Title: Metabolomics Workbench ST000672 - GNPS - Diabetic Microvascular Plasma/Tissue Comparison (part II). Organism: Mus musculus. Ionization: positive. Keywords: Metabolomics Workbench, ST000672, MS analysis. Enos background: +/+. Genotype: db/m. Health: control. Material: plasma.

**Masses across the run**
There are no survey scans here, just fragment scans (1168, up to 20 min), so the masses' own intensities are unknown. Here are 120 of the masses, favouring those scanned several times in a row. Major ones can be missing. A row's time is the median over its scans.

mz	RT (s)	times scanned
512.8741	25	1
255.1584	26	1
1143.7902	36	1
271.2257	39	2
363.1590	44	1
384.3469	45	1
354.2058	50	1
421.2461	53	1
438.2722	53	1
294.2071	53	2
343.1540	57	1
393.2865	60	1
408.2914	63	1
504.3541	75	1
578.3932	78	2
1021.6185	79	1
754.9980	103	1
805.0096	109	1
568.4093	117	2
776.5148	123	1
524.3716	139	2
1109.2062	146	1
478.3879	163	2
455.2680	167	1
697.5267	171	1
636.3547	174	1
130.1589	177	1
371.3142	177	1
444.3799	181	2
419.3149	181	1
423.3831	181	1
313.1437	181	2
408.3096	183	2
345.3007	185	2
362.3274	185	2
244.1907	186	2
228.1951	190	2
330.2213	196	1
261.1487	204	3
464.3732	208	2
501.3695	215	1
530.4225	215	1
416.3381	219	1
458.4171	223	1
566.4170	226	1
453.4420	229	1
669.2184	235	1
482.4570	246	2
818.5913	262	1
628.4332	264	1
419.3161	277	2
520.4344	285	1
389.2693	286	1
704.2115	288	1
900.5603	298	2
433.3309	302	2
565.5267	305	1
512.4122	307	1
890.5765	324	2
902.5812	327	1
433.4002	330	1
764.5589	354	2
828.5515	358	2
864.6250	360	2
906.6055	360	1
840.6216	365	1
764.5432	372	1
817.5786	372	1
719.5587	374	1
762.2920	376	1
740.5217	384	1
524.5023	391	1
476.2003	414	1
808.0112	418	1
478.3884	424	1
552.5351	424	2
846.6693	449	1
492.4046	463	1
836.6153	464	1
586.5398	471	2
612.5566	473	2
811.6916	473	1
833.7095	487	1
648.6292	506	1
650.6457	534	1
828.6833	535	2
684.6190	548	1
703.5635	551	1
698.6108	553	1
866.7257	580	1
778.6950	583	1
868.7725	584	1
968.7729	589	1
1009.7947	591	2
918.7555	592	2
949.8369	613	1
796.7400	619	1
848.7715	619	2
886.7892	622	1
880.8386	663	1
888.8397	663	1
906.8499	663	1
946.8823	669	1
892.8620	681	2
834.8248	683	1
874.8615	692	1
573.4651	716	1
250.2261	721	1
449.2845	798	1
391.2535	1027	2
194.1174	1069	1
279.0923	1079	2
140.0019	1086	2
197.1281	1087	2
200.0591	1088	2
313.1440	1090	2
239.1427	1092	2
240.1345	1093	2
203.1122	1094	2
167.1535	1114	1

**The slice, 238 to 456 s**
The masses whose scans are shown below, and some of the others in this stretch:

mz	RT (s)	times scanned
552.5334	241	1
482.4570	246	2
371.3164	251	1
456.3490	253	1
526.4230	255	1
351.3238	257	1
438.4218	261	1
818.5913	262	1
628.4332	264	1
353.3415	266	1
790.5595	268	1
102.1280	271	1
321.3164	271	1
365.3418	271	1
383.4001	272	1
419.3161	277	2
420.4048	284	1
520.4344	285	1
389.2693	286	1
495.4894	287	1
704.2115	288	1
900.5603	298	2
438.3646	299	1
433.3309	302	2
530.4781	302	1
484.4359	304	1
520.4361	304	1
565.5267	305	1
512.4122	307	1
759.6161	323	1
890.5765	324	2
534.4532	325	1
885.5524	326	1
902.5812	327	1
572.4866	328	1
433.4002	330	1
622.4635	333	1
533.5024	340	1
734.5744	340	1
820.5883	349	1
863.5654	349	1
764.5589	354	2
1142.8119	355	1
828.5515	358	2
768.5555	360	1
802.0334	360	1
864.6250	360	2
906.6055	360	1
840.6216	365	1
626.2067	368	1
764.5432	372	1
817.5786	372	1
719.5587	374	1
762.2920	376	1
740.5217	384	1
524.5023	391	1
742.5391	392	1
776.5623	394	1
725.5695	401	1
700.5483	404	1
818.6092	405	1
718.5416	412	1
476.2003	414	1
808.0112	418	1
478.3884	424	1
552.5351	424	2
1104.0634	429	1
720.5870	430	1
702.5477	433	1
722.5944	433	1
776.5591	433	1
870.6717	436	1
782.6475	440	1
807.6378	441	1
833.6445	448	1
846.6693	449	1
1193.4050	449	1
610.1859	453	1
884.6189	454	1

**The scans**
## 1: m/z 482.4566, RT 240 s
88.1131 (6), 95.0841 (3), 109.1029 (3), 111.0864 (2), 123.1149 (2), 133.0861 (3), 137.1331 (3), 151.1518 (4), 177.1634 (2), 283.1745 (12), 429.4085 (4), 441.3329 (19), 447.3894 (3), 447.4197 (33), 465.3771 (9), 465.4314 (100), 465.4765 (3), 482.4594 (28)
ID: C30H60NO3+; most likely C30H56O3 as [M+NH4]+. No structure assigned.
Ranked candidates for C30H56O3 [M+NH4]+: 4-hydroxy-5-methyl-3-[(Z)-pentacos-16-enyl]oxolan-2-one, CCCCCCCCC=CCCCCCCCCCCCCCCCC1C(=O)OC(C)C1O, p=18%; O=C1CCCCCCCCCCCCCCCCCCCCCCCCC(=O)OCCCC1 (in silico), p=7%; 3-hexacosyloxolane-2,5-dione, CCCCCCCCCCCCCCCCCCCCCCCCCCC1CC(=O)OC1=O, p=4%; not listed, p=71%
Peaks: 482.4594 = C30H60NO3+ precursor; 465.4314 = C30H57O3+ (NH3 lost); 447.4197 = C30H55O2+ (H2O + NH3 lost)

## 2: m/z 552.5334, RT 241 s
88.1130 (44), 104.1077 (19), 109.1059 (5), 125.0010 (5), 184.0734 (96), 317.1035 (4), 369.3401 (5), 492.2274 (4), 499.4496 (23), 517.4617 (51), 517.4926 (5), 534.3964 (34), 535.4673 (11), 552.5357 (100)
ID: Fragments with one fitting formula: 104.1077 C5H14NO+, 88.1130 C5H14N+. Possible markers: 104.1077 (choline). No confident formula. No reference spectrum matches.

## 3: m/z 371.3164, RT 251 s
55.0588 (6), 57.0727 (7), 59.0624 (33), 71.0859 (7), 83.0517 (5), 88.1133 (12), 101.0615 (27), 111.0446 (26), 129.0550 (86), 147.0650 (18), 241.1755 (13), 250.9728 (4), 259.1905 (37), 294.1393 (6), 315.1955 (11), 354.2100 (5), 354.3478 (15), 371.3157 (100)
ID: C22H43O4+; most likely C22H42O4 as [M+H]+. No structure assigned. Likely class: Fatty Acyls. A better scan would help confirm this.
Peaks: 371.3157 = C22H43O4+ precursor; 259.1905 = C14H27O4+ (C8H16 lost); 147.0650 = C6H11O4+; 129.0550 = C6H9O3+; 111.0446 = C6H7O2+; 71.0859 = C5H11+

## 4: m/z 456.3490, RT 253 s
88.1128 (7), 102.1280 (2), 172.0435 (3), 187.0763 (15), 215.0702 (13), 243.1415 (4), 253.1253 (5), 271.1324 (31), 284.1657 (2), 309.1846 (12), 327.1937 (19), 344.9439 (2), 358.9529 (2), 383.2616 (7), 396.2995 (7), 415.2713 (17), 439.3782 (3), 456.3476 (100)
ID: Tentative composition C29H46NO3+.
Peaks: 456.3476 = C29H46NO3+ precursor; 383.2616 = C25H35O3+ (C4H11N lost); 284.1657 = C18H22NO2+ (C11H24O lost); 271.1324 = C17H19O3+ (C12H27N lost); 215.0702 = C13H11O3+; 187.0763 = C12H11O2+; 102.1280 = C6H16N+; 88.1128 = C5H14N+

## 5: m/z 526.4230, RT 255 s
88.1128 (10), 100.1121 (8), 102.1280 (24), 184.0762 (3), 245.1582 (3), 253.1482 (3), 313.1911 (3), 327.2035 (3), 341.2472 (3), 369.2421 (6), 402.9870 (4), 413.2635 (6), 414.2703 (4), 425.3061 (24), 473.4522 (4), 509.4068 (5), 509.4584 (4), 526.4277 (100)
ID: Tentative composition C34H56NO3+. A better scan would help confirm this.
Ranked candidates for C34H55NO3 [M+H]+: CCCCN(C)C(=O)CCCCCCCCCCC1Cc2cc(O)ccc2C2CCC3(C)C(O)CCC3C12, p=30%; not listed, p=70%
Peaks: 526.4277 = C34H56NO3+ precursor; 425.3061 = C28H41O3+ (C6H15N lost); 369.2421 = C24H33O3+ (C10H23N lost); 341.2472 = C23H33O2+ (C11H23NO lost); 253.1482 = C17H19NO+•; 184.0762 = C12H10NO+; 102.1280 = C6H16N+; 100.1121 = C6H14N+; 88.1128 = C5H14N+

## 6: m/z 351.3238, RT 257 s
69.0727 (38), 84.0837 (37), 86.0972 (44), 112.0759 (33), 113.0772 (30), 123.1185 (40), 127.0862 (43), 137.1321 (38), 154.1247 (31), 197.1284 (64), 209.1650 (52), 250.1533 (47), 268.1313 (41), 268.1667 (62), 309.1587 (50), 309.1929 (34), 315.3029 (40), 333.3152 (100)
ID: Neutral losses: H2O to 333.3152, 2 H2O to 315.3029. Fragments with one fitting formula: 137.1321 C10H17+, 86.0972 C5H12N+. Possible markers: 86.0972 (leucine or isoleucine immonium). No confident formula. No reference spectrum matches.

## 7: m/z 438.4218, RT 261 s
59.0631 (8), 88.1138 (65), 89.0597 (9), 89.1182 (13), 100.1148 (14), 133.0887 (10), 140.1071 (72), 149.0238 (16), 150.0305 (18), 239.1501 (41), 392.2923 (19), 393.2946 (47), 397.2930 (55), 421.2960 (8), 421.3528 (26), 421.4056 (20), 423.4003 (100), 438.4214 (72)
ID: Fragments with one fitting formula: 89.0597 C4H9O2+. No confident formula. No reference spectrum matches.

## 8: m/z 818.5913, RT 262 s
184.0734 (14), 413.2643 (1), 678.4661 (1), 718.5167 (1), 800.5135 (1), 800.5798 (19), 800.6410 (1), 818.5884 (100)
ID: C44H85NO10P+; most likely C44H84NO10P as [M+H]+. No structure assigned. Likely class: Glycerophospholipids.
Peaks: 818.5884 = C44H85NO10P+ precursor; 800.5798 = C44H83NO9P+ (H2O lost); 184.0734 = C5H15NO4P+

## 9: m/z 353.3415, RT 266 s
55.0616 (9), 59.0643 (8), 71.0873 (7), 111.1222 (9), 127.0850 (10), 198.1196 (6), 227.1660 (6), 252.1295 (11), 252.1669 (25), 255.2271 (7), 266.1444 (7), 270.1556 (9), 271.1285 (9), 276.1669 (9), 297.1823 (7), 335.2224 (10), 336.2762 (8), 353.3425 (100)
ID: No confident formula. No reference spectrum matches.

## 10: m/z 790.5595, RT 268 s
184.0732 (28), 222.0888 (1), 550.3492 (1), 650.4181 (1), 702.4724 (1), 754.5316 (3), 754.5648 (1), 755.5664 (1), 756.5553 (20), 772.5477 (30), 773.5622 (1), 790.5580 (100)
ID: Tentative composition C42H81NO10P+.
Peaks: 790.5580 = C42H81NO10P+ precursor; 772.5477 = C42H79NO9P+ (H2O lost); 702.4724 = C37H69NO9P+ (C5H12O lost); 184.0732 = C5H15NO4P+

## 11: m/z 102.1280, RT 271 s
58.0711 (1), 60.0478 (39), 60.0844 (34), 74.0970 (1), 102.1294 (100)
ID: Tentative composition C6H16N+.

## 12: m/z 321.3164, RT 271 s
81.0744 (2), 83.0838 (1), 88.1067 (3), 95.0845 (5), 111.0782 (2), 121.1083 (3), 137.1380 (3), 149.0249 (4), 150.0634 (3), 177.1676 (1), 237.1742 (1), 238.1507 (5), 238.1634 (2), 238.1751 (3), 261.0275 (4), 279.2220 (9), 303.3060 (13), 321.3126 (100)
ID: Neutral losses: H2O to 303.3060. No confident formula. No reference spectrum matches.

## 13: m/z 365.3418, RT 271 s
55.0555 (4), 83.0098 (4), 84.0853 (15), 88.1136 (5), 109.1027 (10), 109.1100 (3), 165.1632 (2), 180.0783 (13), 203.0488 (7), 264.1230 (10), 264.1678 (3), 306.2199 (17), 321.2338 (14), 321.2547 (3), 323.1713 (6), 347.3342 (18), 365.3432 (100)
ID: Tentative composition C24H45O2+.

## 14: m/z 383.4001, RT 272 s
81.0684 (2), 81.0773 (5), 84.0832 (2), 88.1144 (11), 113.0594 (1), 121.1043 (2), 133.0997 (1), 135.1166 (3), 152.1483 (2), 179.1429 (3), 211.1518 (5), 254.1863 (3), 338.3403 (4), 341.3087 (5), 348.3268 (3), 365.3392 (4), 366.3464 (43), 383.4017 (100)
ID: Tentative composition C24H51N2O+. A better scan would help confirm this.

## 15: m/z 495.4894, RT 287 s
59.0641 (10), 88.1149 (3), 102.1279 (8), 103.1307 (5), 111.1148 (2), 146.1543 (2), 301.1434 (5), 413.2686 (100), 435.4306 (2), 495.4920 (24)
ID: Tentative composition C31H63N2O2+. Another ion of the same compound would help confirm this.

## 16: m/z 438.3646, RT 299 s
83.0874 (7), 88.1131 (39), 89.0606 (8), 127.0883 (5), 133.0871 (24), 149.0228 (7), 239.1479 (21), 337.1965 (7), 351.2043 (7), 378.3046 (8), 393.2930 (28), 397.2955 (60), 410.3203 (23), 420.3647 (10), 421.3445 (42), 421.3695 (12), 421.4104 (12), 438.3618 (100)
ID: Fragments with one fitting formula: 133.0871 C6H13O3+, 89.0606 C4H9O2+, 88.1131 C5H14N+. Possible markers: 133.0871 (polyethylene glycol unit). No confident formula. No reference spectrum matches.

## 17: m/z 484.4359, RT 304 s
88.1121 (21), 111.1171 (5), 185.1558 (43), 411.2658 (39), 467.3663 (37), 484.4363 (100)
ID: Fragments with one fitting formula: 111.1171 C8H15+, 88.1121 C5H14N+. No confident formula. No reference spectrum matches.

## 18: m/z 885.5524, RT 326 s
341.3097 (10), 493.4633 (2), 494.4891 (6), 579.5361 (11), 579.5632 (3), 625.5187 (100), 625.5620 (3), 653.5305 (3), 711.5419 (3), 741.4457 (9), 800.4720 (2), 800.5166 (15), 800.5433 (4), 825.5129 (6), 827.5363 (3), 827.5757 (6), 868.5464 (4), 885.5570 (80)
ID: Probably PI 38:5, C47H81O13P, as [M+H]+.
Peaks: 885.5570 = C47H82O13P+ precursor; 800.5166 = C43H77O11P+•; 579.5361 = C37H71O4+

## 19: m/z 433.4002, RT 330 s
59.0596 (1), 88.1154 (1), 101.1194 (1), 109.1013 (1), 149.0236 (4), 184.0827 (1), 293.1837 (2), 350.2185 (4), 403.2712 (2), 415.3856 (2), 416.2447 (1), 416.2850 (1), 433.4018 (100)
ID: Fragments with one fitting formula: 109.1013 C8H13+, 59.0596 C2H7N2+. No confident formula. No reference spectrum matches.

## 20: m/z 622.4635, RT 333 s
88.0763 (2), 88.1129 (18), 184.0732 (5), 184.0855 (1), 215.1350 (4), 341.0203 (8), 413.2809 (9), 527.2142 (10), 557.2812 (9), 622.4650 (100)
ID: Fragments with one fitting formula: 88.1129 C5H14N+, 88.0763 C4H10NO+. No confident formula. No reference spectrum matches.

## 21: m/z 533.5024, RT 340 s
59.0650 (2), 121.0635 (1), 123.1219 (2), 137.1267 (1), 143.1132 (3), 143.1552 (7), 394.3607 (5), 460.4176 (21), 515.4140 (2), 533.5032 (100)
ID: Fragments with one fitting formula: 143.1552 C8H19N2+. Tentative formulas, best first: C34H65N2O2+ 0.17. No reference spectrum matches.

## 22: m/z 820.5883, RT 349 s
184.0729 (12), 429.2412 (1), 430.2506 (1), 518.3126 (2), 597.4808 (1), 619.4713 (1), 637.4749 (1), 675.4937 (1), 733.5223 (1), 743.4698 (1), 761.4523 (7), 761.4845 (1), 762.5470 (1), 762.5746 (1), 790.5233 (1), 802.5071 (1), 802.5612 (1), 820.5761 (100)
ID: Tentative composition C47H83NO8P+. Likely class: Glycerophospholipids.
Peaks: 762.5470 = C44H77NO7P+ (C3H6O lost); 619.4713 = C34H68O7P+; 430.2506 = C25H37NO3P+; 184.0729 = C5H15NO4P+

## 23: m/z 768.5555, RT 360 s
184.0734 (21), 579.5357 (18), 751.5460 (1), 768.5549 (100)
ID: C43H79NO8P+; most likely C43H78NO8P as [M+H]+. No structure assigned. Likely class: Glycerophospholipids.
Peaks: 768.5549 = C43H79NO8P+ precursor; 579.5357 = C37H71O4+ (C6H8NO4P lost); 184.0734 = C5H15NO4P+

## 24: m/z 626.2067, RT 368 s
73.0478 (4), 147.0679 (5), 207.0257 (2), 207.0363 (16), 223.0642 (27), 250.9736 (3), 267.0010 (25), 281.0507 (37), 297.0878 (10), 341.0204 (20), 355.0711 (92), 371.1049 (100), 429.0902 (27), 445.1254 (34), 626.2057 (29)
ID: No confident formula. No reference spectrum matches. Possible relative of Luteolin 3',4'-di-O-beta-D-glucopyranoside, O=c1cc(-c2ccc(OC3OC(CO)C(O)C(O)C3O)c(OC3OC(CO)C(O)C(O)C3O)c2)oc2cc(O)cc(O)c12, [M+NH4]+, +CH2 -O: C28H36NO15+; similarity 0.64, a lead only.

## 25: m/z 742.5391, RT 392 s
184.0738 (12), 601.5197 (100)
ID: Tentative composition C41H77NO8P+. Likely class: Glycerophospholipids.
Peaks: 601.5197 = C39H69O4+ (C2H8NO4P lost); 184.0738 = C5H15NO4P+

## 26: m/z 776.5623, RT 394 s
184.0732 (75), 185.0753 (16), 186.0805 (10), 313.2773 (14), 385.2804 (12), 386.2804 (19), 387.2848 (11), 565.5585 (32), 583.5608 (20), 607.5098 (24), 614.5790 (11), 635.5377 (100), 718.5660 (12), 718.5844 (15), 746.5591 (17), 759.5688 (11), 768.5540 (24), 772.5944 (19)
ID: Tentative composition C45H79NO7P+.

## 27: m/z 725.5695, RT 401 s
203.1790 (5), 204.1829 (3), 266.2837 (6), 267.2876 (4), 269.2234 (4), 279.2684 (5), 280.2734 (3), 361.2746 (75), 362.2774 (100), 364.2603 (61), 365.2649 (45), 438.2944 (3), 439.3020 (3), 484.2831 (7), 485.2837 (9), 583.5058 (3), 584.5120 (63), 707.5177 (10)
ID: Tentative formulas, best first: C41H77N2O8+ 0.19. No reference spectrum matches.

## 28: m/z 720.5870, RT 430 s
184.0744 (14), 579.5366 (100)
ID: Tentative formulas, best first: C40H83NO7P+ 0.38. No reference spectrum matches.

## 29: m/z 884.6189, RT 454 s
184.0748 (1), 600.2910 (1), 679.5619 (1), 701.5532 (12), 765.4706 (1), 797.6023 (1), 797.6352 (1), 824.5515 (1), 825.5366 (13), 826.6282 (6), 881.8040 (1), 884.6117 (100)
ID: The ion is C50H88NNaO8P+.

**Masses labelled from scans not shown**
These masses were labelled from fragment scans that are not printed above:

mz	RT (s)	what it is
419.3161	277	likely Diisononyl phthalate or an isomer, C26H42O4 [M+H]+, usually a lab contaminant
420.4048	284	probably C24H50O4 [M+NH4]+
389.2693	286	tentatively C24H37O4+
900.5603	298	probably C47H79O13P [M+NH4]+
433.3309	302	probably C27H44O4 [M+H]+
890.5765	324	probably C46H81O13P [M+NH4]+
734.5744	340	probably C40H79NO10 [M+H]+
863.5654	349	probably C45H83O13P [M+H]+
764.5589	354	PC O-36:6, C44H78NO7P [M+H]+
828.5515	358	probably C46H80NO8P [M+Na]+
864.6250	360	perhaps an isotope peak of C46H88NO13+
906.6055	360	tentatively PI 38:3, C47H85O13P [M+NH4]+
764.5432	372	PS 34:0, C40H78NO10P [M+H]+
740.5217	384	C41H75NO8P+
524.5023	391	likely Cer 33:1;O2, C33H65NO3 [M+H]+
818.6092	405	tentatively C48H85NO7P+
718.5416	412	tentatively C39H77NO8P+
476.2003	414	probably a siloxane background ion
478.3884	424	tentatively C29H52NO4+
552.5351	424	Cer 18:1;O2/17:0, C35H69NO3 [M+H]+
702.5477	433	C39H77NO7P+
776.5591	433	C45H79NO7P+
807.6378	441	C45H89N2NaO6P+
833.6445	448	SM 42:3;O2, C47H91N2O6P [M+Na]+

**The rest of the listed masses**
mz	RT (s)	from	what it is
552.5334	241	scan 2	unknown
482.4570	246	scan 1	probably C30H56O3 [M+NH4]+
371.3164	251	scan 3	probably C22H42O4 [M+H]+
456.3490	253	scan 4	tentatively C29H46NO3+
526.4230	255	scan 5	tentatively C34H56NO3+
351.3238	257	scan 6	unknown
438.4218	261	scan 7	unknown
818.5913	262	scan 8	probably C44H84NO10P [M+H]+
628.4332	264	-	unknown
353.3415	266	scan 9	unknown
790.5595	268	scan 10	tentatively C42H81NO10P+
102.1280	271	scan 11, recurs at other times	tentatively C6H16N+ (perhaps background, or a peak's tail)
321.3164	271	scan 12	unknown
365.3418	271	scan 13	tentatively C24H45O2+
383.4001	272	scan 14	tentatively C24H51N2O+
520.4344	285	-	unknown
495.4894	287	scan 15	tentatively C31H63N2O2+
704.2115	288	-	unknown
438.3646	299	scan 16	unknown
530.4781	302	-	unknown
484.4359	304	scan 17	unknown
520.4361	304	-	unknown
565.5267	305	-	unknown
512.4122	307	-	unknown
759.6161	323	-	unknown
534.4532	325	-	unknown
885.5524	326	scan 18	likely PI 38:5, C47H81O13P [M+H]+
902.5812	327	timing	probably [M+NH4]+ of the molecule that gives 885.5524 (likely PI 38:5)
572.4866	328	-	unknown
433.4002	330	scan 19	unknown
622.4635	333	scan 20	unknown
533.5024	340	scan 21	unknown
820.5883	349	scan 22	tentatively C47H83NO8P+
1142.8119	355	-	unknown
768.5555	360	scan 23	probably C43H78NO8P [M+H]+
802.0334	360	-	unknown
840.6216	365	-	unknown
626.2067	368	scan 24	unknown
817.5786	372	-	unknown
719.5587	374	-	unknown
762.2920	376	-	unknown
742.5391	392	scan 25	tentatively C41H77NO8P+
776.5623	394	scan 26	tentatively C45H79NO7P+
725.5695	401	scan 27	unknown
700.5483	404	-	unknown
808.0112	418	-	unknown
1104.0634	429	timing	probably [2M+H]+ of the molecule that gives 552.5351 (Cer 18:1;O2/17:0)
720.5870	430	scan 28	unknown
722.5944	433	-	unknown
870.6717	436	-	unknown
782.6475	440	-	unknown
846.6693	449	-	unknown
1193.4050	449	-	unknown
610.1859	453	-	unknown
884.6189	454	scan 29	probably C50H88NNaO8P+

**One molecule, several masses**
- At 326 s, 2 masses probably come from one molecule, likely PI 38:5 (C47H81O13P): 885.5524 [M+H]+ and 902.5812 [M+NH4]+.
- At 424 s, 2 masses probably come from one molecule, Cer 18:1;O2/17:0 (C35H69NO3): 552.5351 [M+H]+ and 1104.0634 [2M+H]+.